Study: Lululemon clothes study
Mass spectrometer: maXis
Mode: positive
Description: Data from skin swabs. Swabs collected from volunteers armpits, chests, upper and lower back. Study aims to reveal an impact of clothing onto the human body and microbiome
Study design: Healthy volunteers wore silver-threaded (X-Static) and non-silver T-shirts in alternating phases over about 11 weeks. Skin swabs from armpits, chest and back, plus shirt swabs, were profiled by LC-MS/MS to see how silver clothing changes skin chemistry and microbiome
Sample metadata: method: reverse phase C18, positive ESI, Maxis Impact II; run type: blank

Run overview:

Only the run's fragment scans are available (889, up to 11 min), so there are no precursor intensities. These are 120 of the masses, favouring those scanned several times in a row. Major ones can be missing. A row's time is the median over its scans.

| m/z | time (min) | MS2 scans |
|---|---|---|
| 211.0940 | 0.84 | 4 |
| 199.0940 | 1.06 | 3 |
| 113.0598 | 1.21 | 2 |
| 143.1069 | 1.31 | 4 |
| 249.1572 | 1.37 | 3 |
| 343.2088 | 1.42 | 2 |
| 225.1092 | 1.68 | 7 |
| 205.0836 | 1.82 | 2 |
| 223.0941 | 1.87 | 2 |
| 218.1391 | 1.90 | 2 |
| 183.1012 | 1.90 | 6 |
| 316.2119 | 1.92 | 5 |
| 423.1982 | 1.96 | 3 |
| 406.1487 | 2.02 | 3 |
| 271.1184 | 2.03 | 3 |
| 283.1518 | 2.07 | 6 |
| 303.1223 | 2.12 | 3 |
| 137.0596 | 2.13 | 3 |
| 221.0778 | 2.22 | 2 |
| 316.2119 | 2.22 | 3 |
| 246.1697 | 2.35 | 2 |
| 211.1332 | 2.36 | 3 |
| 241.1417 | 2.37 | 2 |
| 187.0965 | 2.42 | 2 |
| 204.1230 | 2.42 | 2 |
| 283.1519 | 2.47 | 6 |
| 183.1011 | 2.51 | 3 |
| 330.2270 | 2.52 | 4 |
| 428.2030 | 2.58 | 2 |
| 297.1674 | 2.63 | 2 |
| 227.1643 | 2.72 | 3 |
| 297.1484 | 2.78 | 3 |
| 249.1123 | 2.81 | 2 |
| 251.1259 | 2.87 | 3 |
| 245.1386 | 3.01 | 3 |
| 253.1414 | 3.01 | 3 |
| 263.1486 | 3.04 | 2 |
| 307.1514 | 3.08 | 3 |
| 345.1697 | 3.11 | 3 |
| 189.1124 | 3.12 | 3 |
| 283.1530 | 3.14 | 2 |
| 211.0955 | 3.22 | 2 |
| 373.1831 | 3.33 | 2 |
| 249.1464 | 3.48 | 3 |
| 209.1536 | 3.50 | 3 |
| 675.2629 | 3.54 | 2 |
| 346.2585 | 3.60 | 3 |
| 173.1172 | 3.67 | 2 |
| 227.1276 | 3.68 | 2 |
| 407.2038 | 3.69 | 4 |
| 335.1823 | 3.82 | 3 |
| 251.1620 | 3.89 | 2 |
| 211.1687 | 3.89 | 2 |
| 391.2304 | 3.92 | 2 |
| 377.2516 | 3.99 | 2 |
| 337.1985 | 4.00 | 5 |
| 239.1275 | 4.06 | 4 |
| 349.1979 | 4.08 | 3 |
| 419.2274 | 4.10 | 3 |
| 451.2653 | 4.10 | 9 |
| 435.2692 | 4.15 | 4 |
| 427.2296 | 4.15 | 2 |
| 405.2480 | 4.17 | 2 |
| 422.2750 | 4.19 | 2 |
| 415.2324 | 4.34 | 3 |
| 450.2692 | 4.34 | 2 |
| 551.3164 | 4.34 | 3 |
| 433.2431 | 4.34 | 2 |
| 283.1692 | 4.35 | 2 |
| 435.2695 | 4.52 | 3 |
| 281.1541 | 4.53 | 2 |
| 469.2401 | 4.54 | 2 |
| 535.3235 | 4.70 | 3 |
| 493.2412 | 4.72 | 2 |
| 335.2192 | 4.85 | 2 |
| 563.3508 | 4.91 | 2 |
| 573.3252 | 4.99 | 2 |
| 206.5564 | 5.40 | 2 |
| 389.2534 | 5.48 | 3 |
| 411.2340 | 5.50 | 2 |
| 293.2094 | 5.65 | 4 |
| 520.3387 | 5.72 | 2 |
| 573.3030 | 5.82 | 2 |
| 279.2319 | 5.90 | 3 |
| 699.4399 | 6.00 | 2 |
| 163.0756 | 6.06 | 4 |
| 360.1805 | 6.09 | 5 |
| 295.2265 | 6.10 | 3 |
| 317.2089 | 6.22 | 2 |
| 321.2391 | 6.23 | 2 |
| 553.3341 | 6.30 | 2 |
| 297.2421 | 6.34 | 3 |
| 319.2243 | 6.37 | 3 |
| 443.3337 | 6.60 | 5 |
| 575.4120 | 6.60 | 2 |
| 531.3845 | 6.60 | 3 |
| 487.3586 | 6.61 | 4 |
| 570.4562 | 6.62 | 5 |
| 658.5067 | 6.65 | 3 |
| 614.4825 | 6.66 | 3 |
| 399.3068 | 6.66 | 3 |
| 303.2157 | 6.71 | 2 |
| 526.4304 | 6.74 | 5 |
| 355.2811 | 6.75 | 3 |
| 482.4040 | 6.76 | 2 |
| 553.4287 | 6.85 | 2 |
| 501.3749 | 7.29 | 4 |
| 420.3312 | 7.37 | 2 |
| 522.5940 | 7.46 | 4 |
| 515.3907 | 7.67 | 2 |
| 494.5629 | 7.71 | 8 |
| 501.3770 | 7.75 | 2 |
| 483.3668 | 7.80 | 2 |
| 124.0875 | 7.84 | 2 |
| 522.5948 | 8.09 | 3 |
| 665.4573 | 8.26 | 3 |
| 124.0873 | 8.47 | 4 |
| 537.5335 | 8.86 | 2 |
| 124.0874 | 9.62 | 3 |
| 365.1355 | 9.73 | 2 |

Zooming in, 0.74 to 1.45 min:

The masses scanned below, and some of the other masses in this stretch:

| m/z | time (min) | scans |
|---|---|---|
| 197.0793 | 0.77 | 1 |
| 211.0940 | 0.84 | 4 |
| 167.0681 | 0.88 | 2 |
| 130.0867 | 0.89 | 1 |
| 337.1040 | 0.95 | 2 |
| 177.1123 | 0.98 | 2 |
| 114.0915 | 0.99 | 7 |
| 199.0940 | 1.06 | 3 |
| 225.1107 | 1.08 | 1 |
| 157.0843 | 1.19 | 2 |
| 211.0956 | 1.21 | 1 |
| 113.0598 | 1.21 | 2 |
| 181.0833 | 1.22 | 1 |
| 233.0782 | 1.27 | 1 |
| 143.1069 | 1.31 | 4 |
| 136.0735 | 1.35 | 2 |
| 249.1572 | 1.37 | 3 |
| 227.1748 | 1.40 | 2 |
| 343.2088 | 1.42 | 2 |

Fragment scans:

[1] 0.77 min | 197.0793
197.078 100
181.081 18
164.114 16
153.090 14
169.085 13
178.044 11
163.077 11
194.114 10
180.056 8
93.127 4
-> Ion formula probably C8H14NaO4+. A better scan would help confirm this.

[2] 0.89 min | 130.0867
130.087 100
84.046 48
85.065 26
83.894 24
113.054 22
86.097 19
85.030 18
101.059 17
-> Ion formula probably C6H12NO2+.

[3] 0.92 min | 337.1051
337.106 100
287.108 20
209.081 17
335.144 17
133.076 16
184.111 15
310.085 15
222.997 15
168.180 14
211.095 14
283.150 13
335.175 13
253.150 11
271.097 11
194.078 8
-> Ion formula probably C18H18NaO5+. Another ion of the same compound would help confirm this.

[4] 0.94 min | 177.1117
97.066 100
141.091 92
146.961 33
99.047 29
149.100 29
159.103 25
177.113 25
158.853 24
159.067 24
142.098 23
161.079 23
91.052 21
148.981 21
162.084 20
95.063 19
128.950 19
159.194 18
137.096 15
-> Ion formula probably C8H17O4+.

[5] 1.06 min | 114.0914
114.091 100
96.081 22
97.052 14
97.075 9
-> C6H12NO+; most likely C6H11NO as [M+H]+. No structure assigned.

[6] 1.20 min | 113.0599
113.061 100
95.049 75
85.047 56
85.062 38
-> C6H9O2+; most likely C6H8O2 as [M+H]+. No structure assigned.

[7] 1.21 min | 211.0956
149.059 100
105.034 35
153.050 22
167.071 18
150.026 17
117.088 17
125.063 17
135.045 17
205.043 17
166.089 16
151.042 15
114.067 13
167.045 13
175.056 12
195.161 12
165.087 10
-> Ion formula probably C11H15O4+.
Structure candidates for C11H14O4 [M+H]+, most likely first: 2-(2-Hydroxyethoxy)ethyl benzoate, O=C(OCCOCCO)c1ccccc1, p=46%; something else, p=54%
Assigned peaks: m/z 167.071 C9H11O3+; m/z 149.059 C9H9O2+; m/z 135.045 C8H7O2+; m/z 105.034 C7H5O+

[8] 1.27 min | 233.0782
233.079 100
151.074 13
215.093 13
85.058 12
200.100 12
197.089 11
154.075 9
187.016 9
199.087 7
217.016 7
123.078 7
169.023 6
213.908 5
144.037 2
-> Ion formula probably C11H14NaO4+. A better scan would help confirm this.

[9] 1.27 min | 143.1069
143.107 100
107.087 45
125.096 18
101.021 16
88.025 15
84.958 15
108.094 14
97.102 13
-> C8H15O2+; most likely C8H14O2 as [M+H]+. No structure assigned.
Structure candidates for C8H14O2 [M+H]+, most likely first: 4-butyloxolan-2-one, CCCCC1COC(=O)C1, p=10%; 6-methyl-7,9-dioxabicyclo[4.2.1]nonane, CC12CCCCC(CO1)O2, p=7%; gamma-Octanolactone, CCCCC1CCC(=O)O1, p=6%; 6-methyloxocan-2-one, CC1CCCC(=O)OCC1, p=4%; something else, p=73%
Assigned peaks: m/z 143.107 C8H15O2+ precursor; m/z 125.096 C8H13O+; m/z 107.087 C8H11+; m/z 97.102 C7H13+

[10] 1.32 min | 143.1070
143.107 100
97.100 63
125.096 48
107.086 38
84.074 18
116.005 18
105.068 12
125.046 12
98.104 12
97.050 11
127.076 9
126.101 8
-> Ion formula probably C8H15O2+.
Structure candidates for C8H14O2 [M+H]+, most likely first: gamma-Octanolactone, CCCCC1CCC(=O)O1, p=11%; CCCC1CCCC(=O)O1, p=6%; something else, p=83%
Assigned peaks: m/z 143.107 C8H15O2+ precursor; m/z 127.076 C7H11O2+; m/z 125.096 C8H13O+; m/z 107.086 C8H11+; m/z 97.100 C7H13+

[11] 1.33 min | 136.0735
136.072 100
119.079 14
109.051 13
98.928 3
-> Ion formula probably C6H11NNaO+. A better scan would help confirm this.

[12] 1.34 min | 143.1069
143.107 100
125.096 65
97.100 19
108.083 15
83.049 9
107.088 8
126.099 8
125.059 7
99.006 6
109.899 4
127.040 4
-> The ion is C8H15O2+. A better scan would help confirm this.
Structure candidates, most likely first: 3-Hydroxyoctanoic acid, CCCCCC(O)CC(=O)O as [M+H-H2O]+, p=26%; gamma-Octanolactone, CCCCC1CCC(=O)O1 as [M+H]+, p=11%; CCCC1CCCC(=O)O1 as [M+H]+, p=8%; something else, p=55%
Assigned peaks: m/z 143.107 C8H15O2+ precursor; m/z 125.096 C8H13O+; m/z 97.100 C7H13+; m/z 83.049 C5H7O+

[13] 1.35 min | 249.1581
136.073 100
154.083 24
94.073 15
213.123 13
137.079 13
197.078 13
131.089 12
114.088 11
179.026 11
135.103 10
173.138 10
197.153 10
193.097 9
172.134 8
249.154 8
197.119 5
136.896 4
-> The ion is C12H22N2NaO2+. A better scan would help confirm this.
Assigned peaks: m/z 193.097 C8H14N2NaO2+; m/z 172.134 C9H18NO2+; m/z 154.083 C6H13NNaO2+; m/z 136.073 C6H11NNaO+

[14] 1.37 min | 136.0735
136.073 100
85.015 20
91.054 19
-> Ion formula probably C6H11NNaO+. A better scan would help confirm this.

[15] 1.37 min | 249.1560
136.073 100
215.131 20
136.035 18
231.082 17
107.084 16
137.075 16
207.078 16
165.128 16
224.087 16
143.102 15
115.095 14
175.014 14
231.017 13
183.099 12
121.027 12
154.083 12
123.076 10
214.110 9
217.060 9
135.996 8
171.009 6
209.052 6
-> The ion is C12H22N2NaO2+. A better scan would help confirm this.
Assigned peaks: m/z 165.128 C11H17O+; m/z 154.083 C6H13NNaO2+; m/z 136.073 C6H11NNaO+; m/z 136.035 C5H7NNaO2+

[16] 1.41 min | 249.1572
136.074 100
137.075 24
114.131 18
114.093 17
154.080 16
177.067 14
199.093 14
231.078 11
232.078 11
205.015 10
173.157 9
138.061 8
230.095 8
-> The ion is C12H22N2NaO2+. A better scan would help confirm this.
Assigned peaks: m/z 136.074 C6H11NNaO+; m/z 114.093 C6H12NO+

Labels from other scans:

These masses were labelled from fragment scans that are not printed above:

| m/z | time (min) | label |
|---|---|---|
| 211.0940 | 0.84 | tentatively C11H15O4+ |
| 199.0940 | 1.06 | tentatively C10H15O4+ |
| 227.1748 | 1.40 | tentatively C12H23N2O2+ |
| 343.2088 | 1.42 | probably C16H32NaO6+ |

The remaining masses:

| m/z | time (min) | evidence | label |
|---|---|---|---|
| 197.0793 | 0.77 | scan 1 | tentatively C8H14NaO4+ |
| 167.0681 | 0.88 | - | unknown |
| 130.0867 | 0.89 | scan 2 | tentatively C6H12NO2+ |
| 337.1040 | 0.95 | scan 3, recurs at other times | tentatively C18H18NaO5+ (perhaps background, or a peak's tail) |
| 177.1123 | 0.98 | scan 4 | tentatively C8H17O4+ |
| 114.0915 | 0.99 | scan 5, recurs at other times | probably C6H11NO [M+H]+ (perhaps background, or a peak's tail) |
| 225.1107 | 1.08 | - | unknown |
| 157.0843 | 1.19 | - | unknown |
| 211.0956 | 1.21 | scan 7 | tentatively C11H15O4+ |
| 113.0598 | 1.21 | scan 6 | probably C6H8O2 [M+H]+ |
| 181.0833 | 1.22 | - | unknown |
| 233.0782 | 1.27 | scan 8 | tentatively C11H14NaO4+ |
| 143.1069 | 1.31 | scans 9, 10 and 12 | probably C8H14O2 [M+H]+ |
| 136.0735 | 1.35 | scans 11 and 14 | tentatively C6H11NNaO+ |
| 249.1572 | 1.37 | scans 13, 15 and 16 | probably C12H22N2NaO2+ |